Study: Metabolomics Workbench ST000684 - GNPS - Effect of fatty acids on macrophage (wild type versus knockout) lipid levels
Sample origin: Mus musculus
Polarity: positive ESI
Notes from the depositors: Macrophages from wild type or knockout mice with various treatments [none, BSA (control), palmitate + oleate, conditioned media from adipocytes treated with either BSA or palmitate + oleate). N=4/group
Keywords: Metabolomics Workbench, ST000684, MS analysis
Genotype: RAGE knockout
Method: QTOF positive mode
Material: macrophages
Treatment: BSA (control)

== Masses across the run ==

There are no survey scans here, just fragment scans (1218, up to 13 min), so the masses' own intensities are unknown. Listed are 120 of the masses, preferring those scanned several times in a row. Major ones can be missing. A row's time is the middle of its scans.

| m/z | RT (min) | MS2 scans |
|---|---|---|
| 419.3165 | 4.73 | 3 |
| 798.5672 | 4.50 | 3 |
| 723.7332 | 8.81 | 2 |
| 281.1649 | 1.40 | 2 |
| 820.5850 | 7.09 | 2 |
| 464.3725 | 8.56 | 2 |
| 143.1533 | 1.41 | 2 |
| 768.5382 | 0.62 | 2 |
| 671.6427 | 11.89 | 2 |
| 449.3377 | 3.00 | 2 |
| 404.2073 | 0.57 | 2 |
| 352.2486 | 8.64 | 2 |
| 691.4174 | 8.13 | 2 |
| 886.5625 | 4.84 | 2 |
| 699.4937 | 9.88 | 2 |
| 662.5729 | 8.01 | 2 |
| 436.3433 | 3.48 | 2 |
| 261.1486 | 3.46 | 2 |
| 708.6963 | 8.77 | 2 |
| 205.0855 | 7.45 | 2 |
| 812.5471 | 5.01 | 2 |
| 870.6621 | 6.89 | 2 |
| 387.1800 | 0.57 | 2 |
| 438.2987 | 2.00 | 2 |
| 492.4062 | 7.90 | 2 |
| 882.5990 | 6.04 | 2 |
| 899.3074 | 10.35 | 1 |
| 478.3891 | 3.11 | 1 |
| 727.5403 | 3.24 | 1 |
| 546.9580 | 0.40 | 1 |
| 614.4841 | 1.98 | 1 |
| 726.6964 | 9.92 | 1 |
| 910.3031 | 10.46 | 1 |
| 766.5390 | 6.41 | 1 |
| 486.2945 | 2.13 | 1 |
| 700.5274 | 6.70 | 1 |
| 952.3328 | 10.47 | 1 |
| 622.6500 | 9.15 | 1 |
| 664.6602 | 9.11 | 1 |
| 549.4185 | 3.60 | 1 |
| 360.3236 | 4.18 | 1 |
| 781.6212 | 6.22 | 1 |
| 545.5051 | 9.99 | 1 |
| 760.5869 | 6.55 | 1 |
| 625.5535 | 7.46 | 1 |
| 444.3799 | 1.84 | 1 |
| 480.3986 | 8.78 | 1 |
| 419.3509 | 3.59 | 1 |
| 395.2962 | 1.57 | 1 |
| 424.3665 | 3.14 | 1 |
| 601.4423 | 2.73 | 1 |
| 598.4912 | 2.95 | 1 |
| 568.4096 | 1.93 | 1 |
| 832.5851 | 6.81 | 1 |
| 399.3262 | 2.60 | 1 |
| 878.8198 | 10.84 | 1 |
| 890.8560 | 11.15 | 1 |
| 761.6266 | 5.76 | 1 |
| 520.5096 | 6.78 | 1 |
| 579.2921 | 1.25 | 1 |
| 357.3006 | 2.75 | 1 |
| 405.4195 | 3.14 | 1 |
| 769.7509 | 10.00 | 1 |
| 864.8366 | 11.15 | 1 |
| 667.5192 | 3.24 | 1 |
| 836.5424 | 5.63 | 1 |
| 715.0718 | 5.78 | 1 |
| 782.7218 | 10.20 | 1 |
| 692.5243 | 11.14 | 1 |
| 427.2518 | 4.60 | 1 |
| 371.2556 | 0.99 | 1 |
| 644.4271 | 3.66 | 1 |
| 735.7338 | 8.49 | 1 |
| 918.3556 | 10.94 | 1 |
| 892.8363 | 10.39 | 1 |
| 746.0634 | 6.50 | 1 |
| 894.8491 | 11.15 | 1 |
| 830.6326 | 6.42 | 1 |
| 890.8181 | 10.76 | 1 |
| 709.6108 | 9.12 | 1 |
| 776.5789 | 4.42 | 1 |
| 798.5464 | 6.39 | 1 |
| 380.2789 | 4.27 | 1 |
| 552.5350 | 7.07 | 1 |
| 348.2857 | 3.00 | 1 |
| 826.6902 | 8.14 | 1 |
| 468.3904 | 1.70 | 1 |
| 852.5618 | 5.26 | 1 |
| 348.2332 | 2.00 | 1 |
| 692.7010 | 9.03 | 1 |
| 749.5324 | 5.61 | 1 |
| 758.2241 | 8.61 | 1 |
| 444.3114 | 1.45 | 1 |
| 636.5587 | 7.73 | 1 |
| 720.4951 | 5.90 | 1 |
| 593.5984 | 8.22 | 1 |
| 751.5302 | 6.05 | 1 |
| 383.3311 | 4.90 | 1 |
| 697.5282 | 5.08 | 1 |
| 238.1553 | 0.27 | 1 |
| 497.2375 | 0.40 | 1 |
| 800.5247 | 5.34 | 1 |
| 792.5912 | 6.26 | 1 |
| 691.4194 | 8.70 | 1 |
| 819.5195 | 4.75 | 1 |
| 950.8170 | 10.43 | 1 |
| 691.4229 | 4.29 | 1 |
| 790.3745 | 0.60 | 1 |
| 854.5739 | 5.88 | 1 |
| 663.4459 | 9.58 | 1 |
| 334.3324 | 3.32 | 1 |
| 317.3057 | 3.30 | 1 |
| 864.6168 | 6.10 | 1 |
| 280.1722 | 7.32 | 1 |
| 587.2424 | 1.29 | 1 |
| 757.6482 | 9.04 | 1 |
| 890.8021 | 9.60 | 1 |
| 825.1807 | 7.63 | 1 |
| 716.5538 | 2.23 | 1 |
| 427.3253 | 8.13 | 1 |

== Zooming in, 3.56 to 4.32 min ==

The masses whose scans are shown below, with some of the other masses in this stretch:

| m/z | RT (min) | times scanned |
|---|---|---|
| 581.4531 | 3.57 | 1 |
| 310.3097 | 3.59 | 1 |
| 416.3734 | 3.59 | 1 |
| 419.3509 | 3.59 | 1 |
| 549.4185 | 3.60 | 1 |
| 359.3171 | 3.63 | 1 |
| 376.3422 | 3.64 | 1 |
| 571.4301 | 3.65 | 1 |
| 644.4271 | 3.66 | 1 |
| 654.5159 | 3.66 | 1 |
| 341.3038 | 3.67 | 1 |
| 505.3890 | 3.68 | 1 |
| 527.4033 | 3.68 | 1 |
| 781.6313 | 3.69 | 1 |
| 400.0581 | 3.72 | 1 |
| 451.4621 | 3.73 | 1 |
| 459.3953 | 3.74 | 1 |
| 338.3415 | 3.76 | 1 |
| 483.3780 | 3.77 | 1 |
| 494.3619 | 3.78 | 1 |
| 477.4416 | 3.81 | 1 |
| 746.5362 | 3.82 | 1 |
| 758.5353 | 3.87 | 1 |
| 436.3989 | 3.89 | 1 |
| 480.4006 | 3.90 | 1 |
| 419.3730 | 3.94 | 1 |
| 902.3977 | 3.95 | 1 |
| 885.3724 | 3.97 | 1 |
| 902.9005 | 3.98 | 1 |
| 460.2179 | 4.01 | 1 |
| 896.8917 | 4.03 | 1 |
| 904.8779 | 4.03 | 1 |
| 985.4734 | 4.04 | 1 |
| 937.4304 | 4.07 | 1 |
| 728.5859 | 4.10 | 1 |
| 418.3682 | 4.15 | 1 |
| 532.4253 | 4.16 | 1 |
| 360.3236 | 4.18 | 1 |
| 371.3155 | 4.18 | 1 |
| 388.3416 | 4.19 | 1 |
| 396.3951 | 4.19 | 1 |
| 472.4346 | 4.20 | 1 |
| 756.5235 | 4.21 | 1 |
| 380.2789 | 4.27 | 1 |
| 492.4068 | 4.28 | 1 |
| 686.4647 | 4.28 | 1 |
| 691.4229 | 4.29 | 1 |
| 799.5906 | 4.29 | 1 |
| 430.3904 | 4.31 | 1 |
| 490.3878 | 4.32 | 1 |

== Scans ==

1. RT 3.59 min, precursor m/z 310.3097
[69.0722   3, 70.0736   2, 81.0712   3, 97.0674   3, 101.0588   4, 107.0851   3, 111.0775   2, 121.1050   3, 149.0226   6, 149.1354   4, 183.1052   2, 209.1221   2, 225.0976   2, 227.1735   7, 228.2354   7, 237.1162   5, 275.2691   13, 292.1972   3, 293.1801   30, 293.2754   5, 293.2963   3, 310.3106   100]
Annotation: Ion formula probably C20H40NO+. A better scan would help confirm this.

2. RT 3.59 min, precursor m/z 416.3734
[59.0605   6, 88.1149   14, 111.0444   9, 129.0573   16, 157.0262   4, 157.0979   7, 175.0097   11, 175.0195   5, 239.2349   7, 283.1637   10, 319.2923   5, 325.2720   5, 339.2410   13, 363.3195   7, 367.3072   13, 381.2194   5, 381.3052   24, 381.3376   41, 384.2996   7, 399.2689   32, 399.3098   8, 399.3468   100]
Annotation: Neutral losses: NH3 to 399.3468, H2O + NH3 to 381.3376. By mass alone: 59.0605 C2H7N2+. Formula: undetermined. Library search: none.

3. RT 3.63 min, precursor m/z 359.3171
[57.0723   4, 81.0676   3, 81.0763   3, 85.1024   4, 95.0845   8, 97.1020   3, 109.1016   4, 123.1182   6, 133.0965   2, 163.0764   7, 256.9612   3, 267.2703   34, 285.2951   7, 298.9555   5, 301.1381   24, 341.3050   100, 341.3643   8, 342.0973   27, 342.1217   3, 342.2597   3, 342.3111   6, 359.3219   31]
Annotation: Probably MG 18:0, C21H42O4, as [M+H]+.
Peaks: m/z 95.0845 C7H11+; m/z 109.1016 C8H13+; m/z 341.3050 C21H41O3+ loss of H2O

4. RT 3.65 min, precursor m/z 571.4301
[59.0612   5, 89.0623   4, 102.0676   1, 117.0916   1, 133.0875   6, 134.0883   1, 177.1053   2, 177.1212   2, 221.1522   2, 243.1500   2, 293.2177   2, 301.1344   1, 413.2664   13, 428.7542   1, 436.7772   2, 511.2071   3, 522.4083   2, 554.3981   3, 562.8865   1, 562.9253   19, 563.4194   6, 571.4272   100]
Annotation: By mass alone: 117.0916 C6H13O2+, 59.0612 C2H7N2+. Formula: undetermined. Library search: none.

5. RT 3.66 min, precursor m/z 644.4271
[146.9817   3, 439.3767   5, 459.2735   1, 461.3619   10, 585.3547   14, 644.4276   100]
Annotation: Likely formula C32H64NO8P ([M+Na]+, ion C32H64NNaO8P+). Class: Glycerophospholipids.
Peaks: m/z 146.9817 C2H5NaO4P+; m/z 585.3547 C29H55NaO8P+ loss of C3H9N; m/z 644.4276 C32H64NNaO8P+ precursor

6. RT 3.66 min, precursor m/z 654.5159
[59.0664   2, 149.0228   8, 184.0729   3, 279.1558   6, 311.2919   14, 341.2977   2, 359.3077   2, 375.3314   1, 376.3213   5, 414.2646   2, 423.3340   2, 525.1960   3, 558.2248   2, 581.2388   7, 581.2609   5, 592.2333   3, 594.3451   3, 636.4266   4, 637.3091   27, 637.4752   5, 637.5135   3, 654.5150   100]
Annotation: Ion formula probably C34H72NO10+.

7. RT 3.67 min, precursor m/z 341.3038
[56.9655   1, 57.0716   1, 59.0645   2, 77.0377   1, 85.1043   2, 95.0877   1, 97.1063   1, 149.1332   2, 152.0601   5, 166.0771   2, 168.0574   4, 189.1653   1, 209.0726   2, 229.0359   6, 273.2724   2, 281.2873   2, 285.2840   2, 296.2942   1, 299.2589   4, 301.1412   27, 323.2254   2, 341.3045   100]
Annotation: Ion formula probably C21H41O3+. A better scan would help confirm this.

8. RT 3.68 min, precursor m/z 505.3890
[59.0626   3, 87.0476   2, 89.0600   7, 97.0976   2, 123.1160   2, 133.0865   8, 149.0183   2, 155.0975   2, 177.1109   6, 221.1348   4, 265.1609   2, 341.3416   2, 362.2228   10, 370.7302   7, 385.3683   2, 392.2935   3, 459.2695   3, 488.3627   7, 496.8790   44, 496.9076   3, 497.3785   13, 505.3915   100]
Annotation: Neutral losses: NH3 to 488.3627. By mass alone: 133.0865 C6H13O3+, 89.0600 C4H9O2+. Commonly read as 133.0865 (polyethylene glycol unit), though other structures fit. Formula: undetermined. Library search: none.

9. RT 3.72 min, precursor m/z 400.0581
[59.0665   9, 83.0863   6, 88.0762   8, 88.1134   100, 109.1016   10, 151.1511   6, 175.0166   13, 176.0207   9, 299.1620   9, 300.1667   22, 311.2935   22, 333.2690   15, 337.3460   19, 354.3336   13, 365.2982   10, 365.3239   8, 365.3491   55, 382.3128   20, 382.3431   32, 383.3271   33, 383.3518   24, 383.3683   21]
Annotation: By mass alone: 109.1016 C8H13+, 88.0762 C4H10NO+, 83.0863 C6H11+. Formula: undetermined. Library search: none.

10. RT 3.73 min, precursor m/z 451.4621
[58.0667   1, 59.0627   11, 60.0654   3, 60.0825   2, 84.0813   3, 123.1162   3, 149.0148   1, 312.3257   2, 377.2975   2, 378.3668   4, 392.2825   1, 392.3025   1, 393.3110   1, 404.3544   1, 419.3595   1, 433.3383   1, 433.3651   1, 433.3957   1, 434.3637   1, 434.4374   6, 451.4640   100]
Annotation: Likely formula C29H58N2O ([M+H]+, ion C29H59N2O+).

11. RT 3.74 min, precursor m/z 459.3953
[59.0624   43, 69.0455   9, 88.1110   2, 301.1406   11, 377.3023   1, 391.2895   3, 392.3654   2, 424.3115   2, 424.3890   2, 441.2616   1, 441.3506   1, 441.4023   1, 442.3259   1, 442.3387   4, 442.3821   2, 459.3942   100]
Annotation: By mass alone: 88.1110 C5H14N+, 69.0455 C3H5N2+. Formula: undetermined. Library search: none.

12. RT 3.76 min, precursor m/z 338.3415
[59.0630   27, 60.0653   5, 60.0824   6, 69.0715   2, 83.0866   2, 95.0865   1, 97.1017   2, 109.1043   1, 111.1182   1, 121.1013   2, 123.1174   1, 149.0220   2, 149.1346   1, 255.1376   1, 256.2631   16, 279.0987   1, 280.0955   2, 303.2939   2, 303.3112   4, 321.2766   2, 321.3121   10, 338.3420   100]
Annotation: Ion formula probably C22H44NO+. The call may need more than this one scan.

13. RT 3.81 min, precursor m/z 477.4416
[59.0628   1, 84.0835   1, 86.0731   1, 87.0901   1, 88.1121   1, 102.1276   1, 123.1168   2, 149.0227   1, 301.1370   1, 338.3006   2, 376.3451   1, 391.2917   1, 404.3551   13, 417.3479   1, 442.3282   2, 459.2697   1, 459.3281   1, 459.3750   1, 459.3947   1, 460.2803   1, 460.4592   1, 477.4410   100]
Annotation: By mass alone: 123.1168 C9H15+, 102.1276 C6H16N+. Candidate ion formulas, none certain: C30H57N2O2+ 0.15. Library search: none.

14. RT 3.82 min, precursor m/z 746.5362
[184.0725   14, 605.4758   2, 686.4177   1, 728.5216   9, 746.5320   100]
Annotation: Tentatively the lipid PC 32:2;O (C40H76NO9P, [M+H]+).
Peaks: m/z 184.0725 C5H15NO4P+; m/z 605.4758 C37H65O6+; m/z 728.5216 C40H75NO8P+ loss of H2O; m/z 746.5320 C40H77NO9P+ precursor

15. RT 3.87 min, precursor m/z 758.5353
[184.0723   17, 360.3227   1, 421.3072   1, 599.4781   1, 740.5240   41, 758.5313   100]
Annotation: Tentatively the lipid PE 36:3;O (C41H76NO9P, [M+H]+).
Peaks: m/z 184.0723 C5H15NO4P+; m/z 740.5240 C41H75NO8P+ loss of H2O; m/z 758.5313 C41H77NO9P+ precursor

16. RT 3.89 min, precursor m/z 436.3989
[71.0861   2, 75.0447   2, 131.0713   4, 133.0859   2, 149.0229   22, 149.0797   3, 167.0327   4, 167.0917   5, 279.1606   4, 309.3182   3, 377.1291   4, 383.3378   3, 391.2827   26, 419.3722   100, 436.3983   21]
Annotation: Likely formula C24H50O5 ([M+NH4]+, ion C24H54NO5+). Class: Glycerolipids.
Peaks: m/z 167.0917 C6H15O5+; m/z 419.3722 C24H51O5+ loss of NH3; m/z 436.3983 C24H54NO5+ precursor
Ranked candidates for C24H50O5 [M+NH4]+: CC(C)CCCCCCCCCCCCCCCOCC(O)COCC(O)CO, p=0.27; 3-(2-hydroxy-3-octadecoxypropoxy)propane-1,2-diol, CCCCCCCCCCCCCCCCCCOCC(O)COCC(O)CO, p=0.26; CCCCCCC(C)CCCCCCCCCCOCC(O)COCC(O)CO, p=0.05; CC(C)CCCCCCCCCCCCCCCOC(CO)COCC(O)CO, p=0.04; 2-[2-[2-(2-hexadecoxyethoxy)ethoxy]ethoxy]ethanol, CCCCCCCCCCCCCCCCOCCOCCOCCOCCO, p=0.03; something else, p=0.35

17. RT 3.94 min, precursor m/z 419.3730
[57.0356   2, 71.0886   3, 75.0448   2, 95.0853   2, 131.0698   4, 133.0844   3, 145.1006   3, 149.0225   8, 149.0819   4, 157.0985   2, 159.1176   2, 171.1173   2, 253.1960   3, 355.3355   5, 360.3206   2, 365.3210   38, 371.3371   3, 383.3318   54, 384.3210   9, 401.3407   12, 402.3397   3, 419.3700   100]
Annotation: Appears at about the same time as scan 16, and the two masses fit one molecule, C24H50O5, as [M+NH4]+ there and [M+H]+ here. So this ion is probably C24H51O5+.

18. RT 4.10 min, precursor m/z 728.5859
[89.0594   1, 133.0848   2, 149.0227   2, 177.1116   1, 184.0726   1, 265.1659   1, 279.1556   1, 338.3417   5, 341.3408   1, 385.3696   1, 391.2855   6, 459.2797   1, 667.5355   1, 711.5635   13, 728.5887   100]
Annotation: By mass alone: 89.0594 C4H9O2+. Candidate ion formulas, none certain: C42H82NO6S+ 0.08. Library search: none.

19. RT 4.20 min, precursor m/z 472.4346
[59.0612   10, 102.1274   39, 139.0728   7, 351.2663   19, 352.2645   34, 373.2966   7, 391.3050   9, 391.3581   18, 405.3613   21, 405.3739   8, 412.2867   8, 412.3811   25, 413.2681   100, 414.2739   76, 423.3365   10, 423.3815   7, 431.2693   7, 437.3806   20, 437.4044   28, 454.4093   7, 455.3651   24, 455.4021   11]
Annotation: By mass alone: 102.1274 C6H16N+, 59.0612 C2H7N2+. Formula: undetermined. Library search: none.

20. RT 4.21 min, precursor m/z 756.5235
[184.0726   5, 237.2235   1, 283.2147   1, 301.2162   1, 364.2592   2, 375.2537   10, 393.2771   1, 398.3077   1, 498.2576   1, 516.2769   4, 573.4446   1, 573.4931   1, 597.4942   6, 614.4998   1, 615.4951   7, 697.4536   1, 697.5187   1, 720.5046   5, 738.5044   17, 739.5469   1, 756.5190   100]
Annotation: The ion is C41H75NO9P+. Class: Glycerophospholipids.
Peaks: m/z 184.0726 C5H15NO4P+; m/z 301.2162 C20H29O2+; m/z 364.2592 C18H39NO4P+; m/z 375.2537 C23H35O4+; m/z 615.4951 C39H67O5+; m/z 738.5044 C41H73NO8P+ loss of H2O; m/z 756.5190 C41H75NO9P+ precursor

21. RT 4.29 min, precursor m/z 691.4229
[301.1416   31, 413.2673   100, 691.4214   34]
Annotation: Ion formula probably C40H60NaO8+. A better scan would help confirm this.

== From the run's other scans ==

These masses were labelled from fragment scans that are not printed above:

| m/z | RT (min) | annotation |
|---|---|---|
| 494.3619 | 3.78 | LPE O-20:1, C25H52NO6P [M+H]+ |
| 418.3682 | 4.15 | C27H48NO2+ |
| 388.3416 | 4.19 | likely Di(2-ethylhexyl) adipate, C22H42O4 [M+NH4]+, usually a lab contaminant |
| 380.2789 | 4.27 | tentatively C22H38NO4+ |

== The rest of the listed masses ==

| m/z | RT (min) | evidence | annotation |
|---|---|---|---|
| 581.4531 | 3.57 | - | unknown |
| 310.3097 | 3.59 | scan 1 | tentatively C20H40NO+ |
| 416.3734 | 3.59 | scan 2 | unknown |
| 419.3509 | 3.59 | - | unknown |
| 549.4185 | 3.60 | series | probably an ethoxylated polymer, one of a series 44.026 Da apart in neutral mass |
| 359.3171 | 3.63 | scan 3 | likely MG 18:0, C21H42O4 [M+H]+ |
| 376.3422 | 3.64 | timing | probably [M+NH4]+ of the molecule that gives 359.3171 (likely MG 18:0) |
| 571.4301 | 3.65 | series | probably an ethoxylated polymer, one of a series 44.026 Da apart in neutral mass |
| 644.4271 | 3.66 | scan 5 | probably C32H64NO8P [M+Na]+ |
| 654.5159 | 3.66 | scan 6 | tentatively C34H72NO10+ |
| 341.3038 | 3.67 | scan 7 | tentatively C21H41O3+ |
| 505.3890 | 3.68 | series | probably an ethoxylated polymer, one of a series 44.026 Da apart in neutral mass |
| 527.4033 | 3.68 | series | probably an ethoxylated polymer, one of a series 44.026 Da apart in neutral mass |
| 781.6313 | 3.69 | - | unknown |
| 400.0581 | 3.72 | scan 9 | unknown |
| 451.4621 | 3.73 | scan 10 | probably C29H58N2O [M+H]+ |
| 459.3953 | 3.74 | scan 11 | unknown |
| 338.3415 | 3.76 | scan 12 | tentatively C22H44NO+ |
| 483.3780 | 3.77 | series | probably an ethoxylated polymer, one of a series 44.026 Da apart in neutral mass |
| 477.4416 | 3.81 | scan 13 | unknown |
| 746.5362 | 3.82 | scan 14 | tentatively PC 32:2;O, C40H76NO9P [M+H]+ |
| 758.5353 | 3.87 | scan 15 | tentatively PE 36:3;O, C41H76NO9P [M+H]+ |
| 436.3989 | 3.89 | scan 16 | probably C24H50O5 [M+NH4]+ |
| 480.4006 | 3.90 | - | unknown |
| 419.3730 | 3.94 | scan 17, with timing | probably [M+H]+ of the molecule that gives 436.3989 (C24H50O5) |
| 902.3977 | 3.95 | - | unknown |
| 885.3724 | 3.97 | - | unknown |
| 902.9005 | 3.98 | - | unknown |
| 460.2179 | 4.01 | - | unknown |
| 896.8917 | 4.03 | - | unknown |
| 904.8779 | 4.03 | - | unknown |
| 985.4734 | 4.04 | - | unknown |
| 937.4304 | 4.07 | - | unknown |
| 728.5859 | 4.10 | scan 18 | unknown |
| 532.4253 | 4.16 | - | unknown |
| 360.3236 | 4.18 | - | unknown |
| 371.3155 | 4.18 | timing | probably [M+H]+ of the molecule that gives 388.3416 (likely Di(2-ethylhexyl) adipate), usually a lab contaminant |
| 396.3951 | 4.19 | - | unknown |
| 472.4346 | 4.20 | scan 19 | unknown |
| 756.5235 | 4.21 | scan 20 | C41H75NO9P+ |
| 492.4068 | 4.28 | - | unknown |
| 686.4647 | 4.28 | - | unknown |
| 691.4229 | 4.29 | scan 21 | tentatively C40H60NaO8+ |
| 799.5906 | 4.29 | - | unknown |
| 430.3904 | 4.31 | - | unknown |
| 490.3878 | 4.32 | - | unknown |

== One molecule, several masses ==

- At 3.63 min, 2 masses probably come from one molecule, likely MG 18:0 (C21H42O4): 359.3171 [M+H]+ and 376.3422 [M+NH4]+.
- At 3.89 min, 2 masses probably come from one molecule, C24H50O5: 436.3989 [M+NH4]+ and 419.3730 [M+H]+.
- At 4.19 min, 2 masses probably come from one molecule, likely Di(2-ethylhexyl) adipate (C22H42O4), usually a lab contaminant: 388.3416 [M+NH4]+ and 371.3155 [M+H]+.